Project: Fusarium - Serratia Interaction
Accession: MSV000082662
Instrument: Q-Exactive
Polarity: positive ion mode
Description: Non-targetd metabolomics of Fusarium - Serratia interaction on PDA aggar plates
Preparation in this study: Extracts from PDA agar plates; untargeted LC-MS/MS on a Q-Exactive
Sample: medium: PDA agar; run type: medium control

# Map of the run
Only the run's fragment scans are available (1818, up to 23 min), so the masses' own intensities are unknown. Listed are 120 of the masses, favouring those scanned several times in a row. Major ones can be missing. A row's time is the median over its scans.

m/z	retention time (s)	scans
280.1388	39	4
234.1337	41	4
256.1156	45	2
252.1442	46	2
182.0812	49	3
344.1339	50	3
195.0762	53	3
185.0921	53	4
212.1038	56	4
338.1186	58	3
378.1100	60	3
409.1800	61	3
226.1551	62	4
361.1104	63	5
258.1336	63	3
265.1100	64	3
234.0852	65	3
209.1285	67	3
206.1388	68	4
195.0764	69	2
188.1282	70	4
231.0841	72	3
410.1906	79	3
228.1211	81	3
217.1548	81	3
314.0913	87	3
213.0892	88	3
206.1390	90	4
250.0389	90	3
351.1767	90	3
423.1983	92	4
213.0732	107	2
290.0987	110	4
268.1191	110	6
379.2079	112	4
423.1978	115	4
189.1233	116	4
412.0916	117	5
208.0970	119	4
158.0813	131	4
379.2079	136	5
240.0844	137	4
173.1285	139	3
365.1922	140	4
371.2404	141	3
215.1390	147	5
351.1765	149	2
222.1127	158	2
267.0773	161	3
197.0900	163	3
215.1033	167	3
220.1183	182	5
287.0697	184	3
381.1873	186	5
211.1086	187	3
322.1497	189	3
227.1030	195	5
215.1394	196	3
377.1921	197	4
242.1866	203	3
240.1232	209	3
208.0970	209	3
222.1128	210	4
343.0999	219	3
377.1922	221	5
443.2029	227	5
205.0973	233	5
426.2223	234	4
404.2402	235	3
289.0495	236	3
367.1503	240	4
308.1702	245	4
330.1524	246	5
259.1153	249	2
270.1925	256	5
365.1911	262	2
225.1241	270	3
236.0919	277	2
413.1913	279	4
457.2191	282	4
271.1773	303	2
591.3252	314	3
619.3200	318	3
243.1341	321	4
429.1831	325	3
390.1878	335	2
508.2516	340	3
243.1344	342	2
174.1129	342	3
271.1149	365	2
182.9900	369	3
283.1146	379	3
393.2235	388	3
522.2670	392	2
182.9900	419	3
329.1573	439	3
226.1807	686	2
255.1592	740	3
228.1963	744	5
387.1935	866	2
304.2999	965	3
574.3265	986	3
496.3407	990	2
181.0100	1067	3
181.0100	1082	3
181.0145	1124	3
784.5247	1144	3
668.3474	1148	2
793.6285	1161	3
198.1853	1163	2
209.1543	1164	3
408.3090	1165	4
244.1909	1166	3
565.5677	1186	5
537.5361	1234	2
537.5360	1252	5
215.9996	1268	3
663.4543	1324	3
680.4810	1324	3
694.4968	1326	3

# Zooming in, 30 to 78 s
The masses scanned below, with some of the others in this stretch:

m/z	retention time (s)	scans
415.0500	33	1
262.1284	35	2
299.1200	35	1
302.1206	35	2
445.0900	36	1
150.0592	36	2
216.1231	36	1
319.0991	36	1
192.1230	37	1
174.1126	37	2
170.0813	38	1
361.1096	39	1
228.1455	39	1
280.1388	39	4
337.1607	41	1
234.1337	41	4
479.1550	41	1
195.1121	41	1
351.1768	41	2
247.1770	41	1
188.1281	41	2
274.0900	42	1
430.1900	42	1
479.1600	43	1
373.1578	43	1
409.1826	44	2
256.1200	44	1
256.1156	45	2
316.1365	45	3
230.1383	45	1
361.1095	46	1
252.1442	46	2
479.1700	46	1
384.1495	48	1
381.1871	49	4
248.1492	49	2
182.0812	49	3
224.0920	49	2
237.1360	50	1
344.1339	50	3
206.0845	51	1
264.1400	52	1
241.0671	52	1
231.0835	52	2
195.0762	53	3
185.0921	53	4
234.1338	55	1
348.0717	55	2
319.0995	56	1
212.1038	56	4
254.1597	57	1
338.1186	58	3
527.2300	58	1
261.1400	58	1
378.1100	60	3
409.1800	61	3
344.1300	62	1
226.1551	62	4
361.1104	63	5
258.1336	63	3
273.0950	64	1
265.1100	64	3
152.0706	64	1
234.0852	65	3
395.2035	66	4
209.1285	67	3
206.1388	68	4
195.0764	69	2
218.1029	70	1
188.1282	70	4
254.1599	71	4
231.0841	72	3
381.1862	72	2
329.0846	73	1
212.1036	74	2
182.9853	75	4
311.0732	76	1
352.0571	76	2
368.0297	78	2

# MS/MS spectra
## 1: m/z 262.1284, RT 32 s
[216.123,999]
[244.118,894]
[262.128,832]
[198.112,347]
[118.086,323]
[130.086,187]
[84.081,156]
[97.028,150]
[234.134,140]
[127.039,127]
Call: Composition C11H20NO6+; not identified further. Class: Carboxylic acids and derivatives.
Peaks:
  262.128 = precursor
  244.118 = C11H18NO5+ (H2O lost)
  234.134 = C10H20NO5+ (CO lost)
  216.123 = C10H18NO4+ (CH2O2 lost)
  198.112 = C10H16NO3+ (CH2O2 + H2O lost)
  130.086 = C6H12NO2+
  127.039 = C6H7O3+
  118.086 = C5H12NO2+
  97.028 = C5H5O2+
  84.081 = C5H10N+

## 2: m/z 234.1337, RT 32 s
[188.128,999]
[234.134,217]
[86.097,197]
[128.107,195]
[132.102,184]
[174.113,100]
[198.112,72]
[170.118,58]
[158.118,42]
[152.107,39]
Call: Level 3: related to the [M+H]+ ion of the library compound, CC(C)CC(NCC(O)C(O)CO)C(=O)O, with -H2 (-2.0157 Da). So [M+H]+ of C10H19NO5. The link is tentative.
Peaks:
  234.134 = precursor
  198.112 = C10H16NO3+ (2 H2O lost)
  188.128 = C9H18NO3+ (CH2O2 lost)
  170.118 = C9H16NO2+ (CH2O2 + H2O lost)
  152.107 = C9H14NO+
  132.102 = C6H14NO2+
  86.097 = C5H12N+

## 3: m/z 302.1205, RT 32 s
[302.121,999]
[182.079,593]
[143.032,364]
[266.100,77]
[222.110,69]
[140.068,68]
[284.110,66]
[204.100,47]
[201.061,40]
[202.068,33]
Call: Likely formula C11H21NO7 ([M+Na]+, ion C11H21NNaO7+).
Chance of each structure for C11H21NO7 [M+Na]+:
  13% CC(C)C(NC(C=O)C(O)C(O)C(O)CO)C(=O)O
  5% N-(1-deoxy-fructopyranos-1-yl)-valine betaine, CC(C)C(NCC1(O)OCC(O)C(O)C1O)C(=O)O
  82% not listed
Peaks:
  302.121 = precursor
  284.110 = C11H19NNaO6+ (H2O lost)
  222.110 = C10H17NNaO3+ (CH4O4 lost)
  202.068 = C6H13NNaO5+
  182.079 = C7H13NNaO3+
  143.032 = C4H8NaO4+
  140.068 = C5H11NNaO2+

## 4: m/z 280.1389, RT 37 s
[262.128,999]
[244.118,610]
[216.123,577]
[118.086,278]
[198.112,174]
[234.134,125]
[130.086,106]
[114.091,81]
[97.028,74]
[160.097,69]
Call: Elutes with scan 3, and the two masses fit one molecule, C11H21NO7, as [M+Na]+ there and [M+H]+ here. That would make the ion C11H22NO7+.
Peaks:
  262.128 = C11H20NO6+ (H2O lost)
  244.118 = C11H18NO5+ (2 H2O lost)
  234.134 = C10H20NO5+ (CH2O2 lost)
  216.123 = C10H18NO4+ (CH2O2 + H2O lost)
  198.112 = C10H16NO3+
  160.097 = C7H14NO3+
  118.086 = C5H12NO2+
  114.091 = C6H12NO+
  97.028 = C5H5O2+

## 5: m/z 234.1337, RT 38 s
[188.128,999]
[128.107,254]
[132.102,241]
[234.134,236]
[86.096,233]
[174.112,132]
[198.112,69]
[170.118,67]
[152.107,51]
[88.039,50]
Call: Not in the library, but it fragments like a known compound (CC(C)CC(NCC(O)C(O)CO)C(=O)O) offset by -2.0157 = -H2. That gives C10H19NO5 ([M+H]+). The link is tentative.
Peaks:
  234.134 = precursor
  198.112 = C10H16NO3+ (2 H2O lost)
  188.128 = C9H18NO3+ (CH2O2 lost)
  170.118 = C9H16NO2+ (CH2O2 + H2O lost)
  152.107 = C9H14NO+
  132.102 = C6H14NO2+
  88.039 = C3H6NO2+
  86.096 = C5H12N+

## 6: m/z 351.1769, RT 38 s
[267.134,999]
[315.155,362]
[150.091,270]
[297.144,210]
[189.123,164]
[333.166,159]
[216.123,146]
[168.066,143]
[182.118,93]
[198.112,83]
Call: Likely formula C14H26N2O8 ([M+H]+, ion C14H27N2O8+).
Peaks:
  333.166 = C14H25N2O7+ (H2O lost)
  315.155 = C14H23N2O6+ (2 H2O lost)
  297.144 = C14H21N2O5+ (3 H2O lost)
  267.134 = C13H19N2O4+
  216.123 = C10H18NO4+
  198.112 = C10H16NO3+
  189.123 = C8H17N2O3+
  182.118 = C10H16NO2+
  168.066 = C8H10NO3+
  150.091 = C9H12NO+

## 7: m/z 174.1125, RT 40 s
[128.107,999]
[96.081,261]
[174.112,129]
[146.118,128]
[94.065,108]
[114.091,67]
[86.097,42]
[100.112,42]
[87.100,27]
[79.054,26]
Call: Composition C8H16NO3+; not identified further.
Peaks:
  174.112 = precursor
  146.118 = C7H16NO2+ (CO lost)
  128.107 = C7H14NO+ (CH2O2 lost)
  114.091 = C6H12NO+ (C2H4O2 lost)
  100.112 = C6H14N+ (C2H2O3 lost)
  96.081 = C6H10N+ (C2H6O3 lost)
  94.065 = C6H8N+
  86.097 = C5H12N+ (C3H4O3 lost)

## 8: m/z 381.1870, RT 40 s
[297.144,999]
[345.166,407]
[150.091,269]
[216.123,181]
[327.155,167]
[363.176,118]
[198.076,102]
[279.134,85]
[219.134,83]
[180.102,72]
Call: Likely formula C15H28N2O9 ([M+H]+, ion C15H29N2O9+). Class: Carboxylic acids and derivatives.
Peaks:
  363.176 = C15H27N2O8+ (H2O lost)
  345.166 = C15H25N2O7+ (2 H2O lost)
  327.155 = C15H23N2O6+ (3 H2O lost)
  297.144 = C14H21N2O5+
  279.134 = C14H19N2O4+
  219.134 = C9H19N2O4+
  216.123 = C10H18NO4+
  198.076 = C9H12NO4+
  180.102 = C10H14NO2+
  150.091 = C9H12NO+

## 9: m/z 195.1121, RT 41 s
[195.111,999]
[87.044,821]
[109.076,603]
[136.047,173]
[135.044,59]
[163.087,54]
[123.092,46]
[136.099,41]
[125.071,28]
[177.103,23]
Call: Candidate ion formulas, none certain: C10H15N2O2+, score 0.76. If right, neutral C10H14N2O2, [M+H]+. Assuming C10H15N2O2+: fragment formulas: 163.087 C9H11N2O+, 135.044 C8H7O2+, 123.092 C7H11N2+, 109.076 C6H9N2+, 87.044 C4H7O2+. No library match. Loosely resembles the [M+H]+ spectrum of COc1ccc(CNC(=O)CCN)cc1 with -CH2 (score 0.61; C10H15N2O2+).

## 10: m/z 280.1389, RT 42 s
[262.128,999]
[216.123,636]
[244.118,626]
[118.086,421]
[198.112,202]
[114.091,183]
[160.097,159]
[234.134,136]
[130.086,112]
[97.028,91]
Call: Elutes with scan 3, and together they fit one molecule, C11H21NO7, as [M+Na]+ there and [M+H]+ here. So this ion is probably C11H22NO7+.
Peaks:
  262.128 = C11H20NO6+ (H2O lost)
  244.118 = C11H18NO5+ (2 H2O lost)
  234.134 = C10H20NO5+ (CH2O2 lost)
  216.123 = C10H18NO4+ (CH2O2 + H2O lost)
  198.112 = C10H16NO3+
  160.097 = C7H14NO3+
  118.086 = C5H12NO2+
  114.091 = C6H12NO+
  97.028 = C5H5O2+

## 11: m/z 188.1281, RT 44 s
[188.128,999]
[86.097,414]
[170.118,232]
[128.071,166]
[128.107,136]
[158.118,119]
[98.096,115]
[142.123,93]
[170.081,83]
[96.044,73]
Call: Composition C9H18NO3+; not identified further. Possibly formed in the source.
Peaks:
  188.128 = precursor
  170.118 = C9H16NO2+ (H2O lost)
  158.118 = C8H16NO2+ (CH2O lost)
  142.123 = C8H16NO+ (CH2O2 lost)
  128.107 = C7H14NO+ (C2H4O2 lost)
  128.071 = C6H10NO2+ (C3H8O lost)
  98.096 = C6H12N+ (C3H6O3 lost)
  96.044 = C5H6NO+
  86.097 = C5H12N+

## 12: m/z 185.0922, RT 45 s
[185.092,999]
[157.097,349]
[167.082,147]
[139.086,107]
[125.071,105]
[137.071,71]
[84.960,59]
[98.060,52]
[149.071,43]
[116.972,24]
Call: Composition C8H13N2O3+; not identified further.
Peaks:
  185.092 = precursor
  167.082 = C8H11N2O2+ (H2O lost)
  157.097 = C7H13N2O2+ (CO lost)
  149.071 = C8H9N2O+ (2 H2O lost)
  139.086 = C7H11N2O+ (CH2O2 lost)
  137.071 = C7H9N2O+ (CH4O2 lost)
  125.071 = C6H9N2O+ (C2H4O2 lost)
  98.060 = C5H8NO+ (C3H5NO2 lost)

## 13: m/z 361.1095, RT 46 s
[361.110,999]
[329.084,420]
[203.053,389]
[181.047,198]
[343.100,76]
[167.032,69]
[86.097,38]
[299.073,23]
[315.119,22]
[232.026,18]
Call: Likely formula C13H22O10 ([M+Na]+, ion C13H22NaO10+).
Peaks:
  361.110 = precursor
  343.100 = C13H20NaO9+ (H2O lost)
  329.084 = C12H18NaO9+ (CH4O lost)
  299.073 = C11H16NaO8+ (C2H6O2 lost)
  203.053 = C6H12NaO6+
  181.047 = C7H10NaO4+
  167.032 = C6H8NaO4+

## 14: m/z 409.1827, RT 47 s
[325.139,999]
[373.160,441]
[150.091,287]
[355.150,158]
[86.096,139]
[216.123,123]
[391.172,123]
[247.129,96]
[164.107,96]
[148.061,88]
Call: Likely formula C16H28N2O10 ([M+H]+, ion C16H29N2O10+). Class: Carboxylic acids and derivatives.
Chance of each structure for C16H28N2O10 [M+H]+:
  11% N-(1-deoxyfructos-1-yl)-valyl-glutamate, CC(C)C(NCC1(O)OCC(O)C(O)C1O)C(=O)NC(CCC(=O)O)C(=O)O
  3% N-(1-deoxyfructos-1-yl)-isoleucyl-aspartate, CCC(C)C(NCC1(O)OCC(O)C(O)C1O)C(=O)NC(CC(=O)O)C(=O)O
  3% CC(C)C(NCC(=O)C(O)C(O)C(O)CO)C(=O)NC(CCC(=O)O)C(=O)O (in silico)
  83% not listed
Peaks:
  391.172 = C16H27N2O9+ (H2O lost)
  373.160 = C16H25N2O8+ (2 H2O lost)
  355.150 = C16H23N2O7+ (3 H2O lost)
  325.139 = C15H21N2O6+
  247.129 = C10H19N2O5+
  216.123 = C10H18NO4+
  164.107 = C10H14NO+
  150.091 = C9H12NO+
  148.061 = C5H10NO4+
  86.096 = C5H12N+

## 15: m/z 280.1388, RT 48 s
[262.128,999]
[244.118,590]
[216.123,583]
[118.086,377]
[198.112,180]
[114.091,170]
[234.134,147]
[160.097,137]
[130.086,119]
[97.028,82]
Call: This mass peaks at the same time as that of scan 3, and together they fit one molecule, C11H21NO7, as [M+Na]+ there and [M+H]+ here. That would make the ion C11H22NO7+.
Peaks:
  262.128 = C11H20NO6+ (H2O lost)
  244.118 = C11H18NO5+ (2 H2O lost)
  234.134 = C10H20NO5+ (CH2O2 lost)
  216.123 = C10H18NO4+ (CH2O2 + H2O lost)
  198.112 = C10H16NO3+
  160.097 = C7H14NO3+
  118.086 = C5H12NO2+
  114.091 = C6H12NO+
  97.028 = C5H5O2+

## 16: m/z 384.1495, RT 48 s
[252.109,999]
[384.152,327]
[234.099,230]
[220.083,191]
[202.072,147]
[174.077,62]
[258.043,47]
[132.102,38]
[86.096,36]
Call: Likely formula C15H21N5O7 ([M+H]+, ion C15H22N5O7+). Class: Purine nucleosides.
Chance of each structure for C15H21N5O7 [M+H]+:
  15% COC(=O)CC(O)CNc1ncnc2c1ncn2C1OC(CO)C(O)C1O (in silico)
  85% not listed
Peaks:
  384.152 = precursor
  252.109 = C10H14N5O3+
  234.099 = C10H12N5O2+
  220.083 = C9H10N5O2+
  202.072 = C9H8N5O+
  174.077 = C8H8N5+

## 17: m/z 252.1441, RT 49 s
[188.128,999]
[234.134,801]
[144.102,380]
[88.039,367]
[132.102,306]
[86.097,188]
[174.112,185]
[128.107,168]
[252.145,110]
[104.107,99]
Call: Likely formula C10H21NO6 ([M+H]+, ion C10H22NO6+). Class: Carboxylic acids and derivatives.
Peaks:
  252.145 = precursor
  234.134 = C10H20NO5+ (H2O lost)
  188.128 = C9H18NO3+ (CH2O2 + H2O lost)
  174.112 = C8H16NO3+ (C2H6O3 lost)
  144.102 = C7H14NO2+
  132.102 = C6H14NO2+
  128.107 = C7H14NO+
  104.107 = C5H14NO+
  88.039 = C3H6NO2+
  86.097 = C5H12N+

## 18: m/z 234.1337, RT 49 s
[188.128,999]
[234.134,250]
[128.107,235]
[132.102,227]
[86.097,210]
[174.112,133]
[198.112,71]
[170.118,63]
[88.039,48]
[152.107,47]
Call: Appears at about the same time as scan 17, and the two masses fit one molecule, C10H21NO6, as [M+H]+ there and [M+H-H2O]+ here. The ion is then C10H20NO5+.
Peaks:
  234.134 = precursor
  198.112 = C10H16NO3+ (2 H2O lost)
  188.128 = C9H18NO3+ (CH2O2 lost)
  170.118 = C9H16NO2+ (CH2O2 + H2O lost)
  152.107 = C9H14NO+
  132.102 = C6H14NO2+
  88.039 = C3H6NO2+
  86.097 = C5H12N+

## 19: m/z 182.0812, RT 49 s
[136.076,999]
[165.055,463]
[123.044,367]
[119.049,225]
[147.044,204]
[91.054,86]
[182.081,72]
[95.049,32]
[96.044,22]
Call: [M+H]+ of Tyrosine (C9H11NO3); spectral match. c1cc(CC(N)C(=O)O)ccc1O. (Carboxylic acids and derivatives).
Peaks:
  182.081 = precursor
  165.055 = C9H9O3+ (NH3 lost)
  147.044 = C9H7O2+ (H2O + NH3 lost)
  136.076 = C8H10NO+ (CH2O2 lost)
  123.044 = C7H7O2+ (C2H5NO lost)
  119.049 = C8H7O+ (CH5NO2 lost)
  95.049 = C6H7O+ (C3H5NO2 lost)
  91.054 = C7H7+ (C2H5NO3 lost)

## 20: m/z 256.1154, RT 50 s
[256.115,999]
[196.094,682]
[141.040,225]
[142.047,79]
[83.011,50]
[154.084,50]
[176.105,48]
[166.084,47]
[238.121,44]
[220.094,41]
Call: This mass peaks at the same time as that of scan 2, and together they fit one molecule, C10H19NO5, as [M+H]+ there and [M+Na]+ here. Tentatively CC(C)CC(NC(C(=O)O)C(C)O)C(=O)O or a related isomer (C10H19NO5, [M+Na]+). Class: Carboxylic acids and derivatives.
Peaks:
  256.115 = precursor
  196.094 = C8H15NNaO3+ (C2H4O2 lost)
  176.105 = C9H15NNaO+ (CH4O4 lost)
  166.084 = C7H13NNaO2+ (C3H6O3 lost)
  154.084 = C6H13NNaO2+
  142.047 = C4H9NNaO3+
  83.011 = C2H4NaO2+

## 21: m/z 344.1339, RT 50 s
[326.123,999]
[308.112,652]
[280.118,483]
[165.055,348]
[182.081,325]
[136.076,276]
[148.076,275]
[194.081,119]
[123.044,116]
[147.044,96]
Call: Likely formula C15H21NO8 ([M+H]+, ion C15H22NO8+). Class: Carboxylic acids and derivatives.
Chance of each structure for C15H21NO8 [M+H]+:
  18% N-(1-deoxy-fructopyranos-1-yl)-tyrosine betaine, O=C(O)C(Cc1ccc(O)cc1)NCC1(O)OCC(O)C(O)C1O
  17% N-Fructosyl tyrosine, O=C(O)C(Cc1ccc(O)cc1)NCC1(O)OC(CO)C(O)C1O
  3% O=C(O)C(Cc1ccc(O)cc1)NCC(=O)C(O)C(O)C(O)CO
  62% not listed
Peaks:
  326.123 = C15H20NO7+ (H2O lost)
  308.112 = C15H18NO6+ (2 H2O lost)
  280.118 = C14H18NO5+ (CH2O2 + H2O lost)
  194.081 = C10H12NO3+
  182.081 = C9H12NO3+
  165.055 = C9H9O3+
  148.076 = C9H10NO+
  147.044 = C9H7O2+
  136.076 = C8H10NO+
  123.044 = C7H7O2+

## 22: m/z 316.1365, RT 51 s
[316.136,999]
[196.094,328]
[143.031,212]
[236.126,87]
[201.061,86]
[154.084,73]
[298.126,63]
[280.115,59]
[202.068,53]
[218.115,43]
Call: Level 3: related to the [M+Na]+ ion of a known compound, CCC(NC(C=O)C(O)C(O)C(O)CO)C(=O)O, with +C2H4 (+28.0313 Da). Ion C12H23NNaO7+, neutral C12H23NO7. The formula is firmer than the structure.
Peaks:
  316.136 = precursor
  298.126 = C12H21NNaO6+ (H2O lost)
  236.126 = C11H19NNaO3+ (CH4O4 lost)
  196.094 = C8H15NNaO3+
  143.031 = C4H8NaO4+

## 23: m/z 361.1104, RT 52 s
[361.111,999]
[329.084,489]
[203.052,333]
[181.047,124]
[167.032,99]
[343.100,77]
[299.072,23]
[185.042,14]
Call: Likely formula C13H22O10 ([M+Na]+, ion C13H22NaO10+).
Peaks:
  361.111 = precursor
  343.100 = C13H20NaO9+ (H2O lost)
  329.084 = C12H18NaO9+ (CH4O lost)
  203.052 = C6H12NaO6+
  181.047 = C7H10NaO4+
  167.032 = C6H8NaO4+

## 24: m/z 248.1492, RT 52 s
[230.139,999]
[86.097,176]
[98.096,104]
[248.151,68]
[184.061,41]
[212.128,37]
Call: Likely formula C11H21NO5 ([M+H]+, ion C11H22NO5+).
Chance of each structure for C11H21NO5 [M+H]+:
  12% OCC1OC(O)(CN2CCCCC2)C(O)C1O
  5% 2-(hydroxymethyl)-6-piperidin-1-yloxane-3,4,5-triol, OCC1OC(N2CCCCC2)C(O)C(O)C1O
  83% not listed
Peaks:
  248.151 = precursor
  230.139 = C11H20NO4+ (H2O lost)
  98.096 = C6H12N+
  86.097 = C5H12N+

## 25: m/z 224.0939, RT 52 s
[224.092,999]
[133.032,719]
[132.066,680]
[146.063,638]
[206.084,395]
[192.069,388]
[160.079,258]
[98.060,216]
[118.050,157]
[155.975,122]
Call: Likely formula C11H13NO4 ([M+H]+, ion C11H14NO4+).

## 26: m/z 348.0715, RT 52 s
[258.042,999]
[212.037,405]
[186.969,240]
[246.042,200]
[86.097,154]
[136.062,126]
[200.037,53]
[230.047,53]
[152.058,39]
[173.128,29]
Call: Ion formula probably C10H15N5O7P+. This scan alone may not settle the call.

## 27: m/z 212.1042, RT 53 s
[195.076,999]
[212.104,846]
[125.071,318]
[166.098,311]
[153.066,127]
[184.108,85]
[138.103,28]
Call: Likely formula C9H13N3O3 ([M+H]+, ion C9H14N3O3+). Class: Carboxylic acids and derivatives.
Peaks:
  212.104 = precursor
  195.076 = C9H11N2O3+ (NH3 lost)
  184.108 = C8H14N3O2+ (CO lost)
  166.098 = C8H12N3O+ (CH2O2 lost)
  153.066 = C7H9N2O2+ (C2H5NO lost)
  125.071 = C6H9N2O+ (C3H5NO2 lost)

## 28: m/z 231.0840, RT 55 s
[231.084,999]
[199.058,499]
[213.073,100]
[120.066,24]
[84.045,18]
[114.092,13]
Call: Ion formula probably C8H16NaO6+. This ion alone may not settle the call.
Peaks:
  231.084 = precursor
  213.073 = C8H14NaO5+ (H2O lost)
  199.058 = C7H12NaO5+ (CH4O lost)

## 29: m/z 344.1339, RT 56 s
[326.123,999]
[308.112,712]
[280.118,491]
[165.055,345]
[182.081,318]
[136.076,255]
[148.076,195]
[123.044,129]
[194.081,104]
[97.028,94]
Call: Likely formula C15H21NO8 ([M+H]+, ion C15H22NO8+). Class: Carboxylic acids and derivatives.
Chance of each structure for C15H21NO8 [M+H]+:
  18% N-(1-deoxy-fructopyranos-1-yl)-tyrosine betaine, O=C(O)C(Cc1ccc(O)cc1)NCC1(O)OCC(O)C(O)C1O
  17% N-Fructosyl tyrosine, O=C(O)C(Cc1ccc(O)cc1)NCC1(O)OC(CO)C(O)C1O
  3% O=C(O)C(Cc1ccc(O)cc1)NCC(=O)C(O)C(O)C(O)CO
  62% not listed
Peaks:
  326.123 = C15H20NO7+ (H2O lost)
  308.112 = C15H18NO6+ (2 H2O lost)
  280.118 = C14H18NO5+ (CH2O2 + H2O lost)
  194.081 = C10H12NO3+
  182.081 = C9H12NO3+
  165.055 = C9H9O3+
  148.076 = C9H10NO+
  136.076 = C8H10NO+
  123.044 = C7H7O2+
  97.028 = C5H5O2+

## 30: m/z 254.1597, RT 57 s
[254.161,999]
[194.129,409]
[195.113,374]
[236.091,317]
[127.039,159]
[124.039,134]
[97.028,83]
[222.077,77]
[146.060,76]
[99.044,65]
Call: Formula: undetermined. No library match.

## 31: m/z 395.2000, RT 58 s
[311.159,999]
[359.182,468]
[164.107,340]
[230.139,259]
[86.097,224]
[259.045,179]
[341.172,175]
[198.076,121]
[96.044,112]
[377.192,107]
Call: Low-mass fragments fit 164.107 C10H14NO+, 96.044 C5H6NO+, 86.097 C5H12N+. Commonly read as 86.097 (leucine or isoleucine immonium), though other structures fit. Formula: undetermined. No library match.

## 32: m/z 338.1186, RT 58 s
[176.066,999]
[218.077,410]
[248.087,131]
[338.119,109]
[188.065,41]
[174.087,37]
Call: Precursor loses C6H10O5 to 176.066. Candidate ion formulas, none certain: C15H20N3O4S+, score 0.09. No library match.

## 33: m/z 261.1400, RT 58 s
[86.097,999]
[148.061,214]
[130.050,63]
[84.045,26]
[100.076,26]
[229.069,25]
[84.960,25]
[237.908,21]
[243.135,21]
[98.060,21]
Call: Low-mass fragments fit 86.097 C5H12N+. Commonly read as 86.097 (leucine or isoleucine immonium), though other structures fit. Candidate ion formulas, none certain: C18H17N2+, score 0.08. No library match.

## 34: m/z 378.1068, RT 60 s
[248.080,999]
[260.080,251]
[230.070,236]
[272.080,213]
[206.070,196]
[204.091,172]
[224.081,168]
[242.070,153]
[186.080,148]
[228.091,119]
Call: Candidate ion formulas, none certain: C11H26NO9P2+, score 0.17; C13H21N3O8P+, score 0.09. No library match.

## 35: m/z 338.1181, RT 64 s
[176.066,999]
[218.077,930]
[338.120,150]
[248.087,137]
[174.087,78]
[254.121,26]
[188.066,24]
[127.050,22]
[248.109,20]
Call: Precursor loses C6H10O5 to 176.066. Low-mass fragments fit 174.087 C6H12N3O3+. Candidate ion formulas, none certain: C15H20N3O4S+, score 0.16. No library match.

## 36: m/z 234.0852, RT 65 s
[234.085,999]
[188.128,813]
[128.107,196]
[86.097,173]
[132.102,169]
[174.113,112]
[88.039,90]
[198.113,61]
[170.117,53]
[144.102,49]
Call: Composition C9H13N3NaO3+; not identified further. This ion alone may not settle the call.

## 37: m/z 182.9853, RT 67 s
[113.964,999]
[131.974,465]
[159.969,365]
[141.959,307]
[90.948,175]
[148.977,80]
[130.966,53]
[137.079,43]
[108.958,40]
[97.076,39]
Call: Reads as inorganic or metal-containing ion.

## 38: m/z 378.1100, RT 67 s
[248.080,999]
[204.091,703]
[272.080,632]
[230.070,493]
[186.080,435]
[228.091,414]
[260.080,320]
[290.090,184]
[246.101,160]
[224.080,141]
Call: Candidate ion formulas, none certain: C18H21NO6P+, score 0.66. If right, neutral C18H20NO6P, [M+H]+. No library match.

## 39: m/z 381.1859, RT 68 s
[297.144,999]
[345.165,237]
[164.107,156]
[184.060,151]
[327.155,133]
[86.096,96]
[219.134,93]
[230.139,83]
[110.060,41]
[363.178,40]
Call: Precursor loses 2 H2O to 345.165, 3 H2O to 327.155. Low-mass fragments fit 164.107 C10H14NO+, 86.096 C5H12N+. Candidate ion formulas, none certain: C15H29N2O9+, score 0.38. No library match.

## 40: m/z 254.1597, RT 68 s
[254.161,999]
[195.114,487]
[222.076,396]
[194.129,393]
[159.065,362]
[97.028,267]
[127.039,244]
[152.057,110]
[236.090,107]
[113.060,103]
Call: Formula: undetermined. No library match.

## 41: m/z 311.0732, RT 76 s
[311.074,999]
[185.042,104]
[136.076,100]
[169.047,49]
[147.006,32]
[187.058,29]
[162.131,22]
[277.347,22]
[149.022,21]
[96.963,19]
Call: Ion formula probably C12H16NaO8+.
Peaks:
  311.074 = precursor
  187.058 = C6H12NaO5+
  185.042 = C6H10NaO5+
  169.047 = C6H10NaO4+
  149.022 = C6H6NaO3+
  147.006 = C6H4NaO3+

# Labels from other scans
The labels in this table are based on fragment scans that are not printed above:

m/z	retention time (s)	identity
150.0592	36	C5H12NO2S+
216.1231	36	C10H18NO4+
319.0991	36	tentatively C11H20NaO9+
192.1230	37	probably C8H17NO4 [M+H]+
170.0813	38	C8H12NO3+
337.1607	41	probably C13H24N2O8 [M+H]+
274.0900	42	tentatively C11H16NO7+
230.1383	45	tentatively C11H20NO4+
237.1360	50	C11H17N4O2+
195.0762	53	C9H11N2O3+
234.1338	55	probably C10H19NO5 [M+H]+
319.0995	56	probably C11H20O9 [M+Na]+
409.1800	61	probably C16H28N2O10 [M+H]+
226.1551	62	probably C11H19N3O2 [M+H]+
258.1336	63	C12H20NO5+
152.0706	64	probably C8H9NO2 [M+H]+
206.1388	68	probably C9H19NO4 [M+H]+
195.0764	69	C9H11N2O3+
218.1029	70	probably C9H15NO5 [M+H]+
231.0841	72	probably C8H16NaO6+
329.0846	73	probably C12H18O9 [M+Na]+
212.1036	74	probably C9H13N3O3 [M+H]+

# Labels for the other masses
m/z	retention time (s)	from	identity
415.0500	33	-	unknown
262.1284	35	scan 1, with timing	probably [M+H-H2O]+ of the molecule that gives 280.1388 (C11H21NO7)
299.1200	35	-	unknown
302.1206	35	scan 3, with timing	probably [M+Na]+ of the molecule that gives 280.1388 (C11H21NO7)
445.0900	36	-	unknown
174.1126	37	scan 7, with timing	probably [M+H-H2O]+ of the molecule that gives 192.1230 (C8H17NO4)
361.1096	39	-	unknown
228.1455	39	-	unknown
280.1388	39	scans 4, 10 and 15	probably C11H21NO7 [M+H]+
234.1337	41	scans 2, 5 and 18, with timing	probably [M+H]+ of the molecule that gives 256.1156 (tentatively CC(C)CC(NC(C(=O)O)C(C)O)C(=O)O or an isomer)
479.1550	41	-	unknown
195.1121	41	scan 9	unknown
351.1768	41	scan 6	probably C14H26N2O8 [M+H]+
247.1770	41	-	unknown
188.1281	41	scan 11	C9H18NO3+
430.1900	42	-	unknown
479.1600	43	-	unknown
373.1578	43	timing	probably [M+Na]+ of the molecule that gives 351.1768 (C14H26N2O8)
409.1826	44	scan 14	probably C16H28N2O10 [M+H]+
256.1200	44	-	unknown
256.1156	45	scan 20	tentatively CC(C)CC(NC(C(=O)O)C(C)O)C(=O)O or an isomer, C10H19NO5 [M+Na]+
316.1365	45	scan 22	probably C12H23NO7 [M+Na]+
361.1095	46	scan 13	probably C13H22O10 [M+Na]+
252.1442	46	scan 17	probably C10H21NO6 [M+H]+
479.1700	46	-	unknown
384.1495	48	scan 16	probably C15H21N5O7 [M+H]+
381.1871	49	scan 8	probably C15H28N2O9 [M+H]+
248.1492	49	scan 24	probably C11H21NO5 [M+H]+
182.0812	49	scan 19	putatively Tyrosine, C9H11NO3 [M+H]+
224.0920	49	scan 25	probably C11H13NO4 [M+H]+
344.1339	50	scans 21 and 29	probably C15H21NO8 [M+H]+
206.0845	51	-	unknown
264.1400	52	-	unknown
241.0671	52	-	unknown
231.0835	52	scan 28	tentatively C8H16NaO6+
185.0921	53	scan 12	C8H13N2O3+
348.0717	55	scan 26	tentatively C10H15N5O7P+
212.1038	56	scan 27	probably C9H13N3O3 [M+H]+
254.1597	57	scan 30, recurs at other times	unknown (perhaps background, or a peak's tail)
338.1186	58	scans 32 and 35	unknown
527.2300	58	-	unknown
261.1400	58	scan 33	unknown
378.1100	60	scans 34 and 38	unknown
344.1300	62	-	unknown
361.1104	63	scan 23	probably C13H22O10 [M+Na]+
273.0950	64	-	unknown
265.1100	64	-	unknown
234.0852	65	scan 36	probably C9H13N3NaO3+
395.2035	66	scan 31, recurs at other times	unknown (perhaps background, or a peak's tail)
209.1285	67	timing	probably [M+H-NH3]+ of the molecule that gives 226.1551 (C11H19N3O2)
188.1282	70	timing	probably [M+H-H2O]+ of the molecule that gives 206.1388 (C9H19NO4)
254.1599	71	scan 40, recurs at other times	unknown (perhaps background, or a peak's tail)
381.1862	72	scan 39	unknown
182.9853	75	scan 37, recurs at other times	probably an inorganic or metal-containing ion (perhaps background, or a peak's tail)
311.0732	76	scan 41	tentatively C12H16NaO8+
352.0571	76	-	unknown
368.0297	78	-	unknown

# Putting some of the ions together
- At 37 s, 2 masses probably come from one molecule, C8H17NO4: 192.1230 [M+H]+ and 174.1126 [M+H-H2O]+.
- At 39 s, 3 masses probably come from one molecule, C11H21NO7: 280.1388 [M+H]+, 302.1206 [M+Na]+ and 262.1284 [M+H-H2O]+.
- At 41 s, 2 masses probably come from one molecule, C14H26N2O8: 351.1768 [M+H]+ and 373.1578 [M+Na]+.
- At 45 s, 2 masses probably come from one molecule, tentatively CC(C)CC(NC(C(=O)O)C(C)O)C(=O)O or an isomer (C10H19NO5): 256.1156 [M+Na]+ and 234.1337 [M+H]+.
- At 62 s, 2 masses probably come from one molecule, C11H19N3O2: 226.1551 [M+H]+ and 209.1285 [M+H-NH3]+.
- At 68 s, 2 masses probably come from one molecule, C9H19NO4: 206.1388 [M+H]+ and 188.1282 [M+H-H2O]+.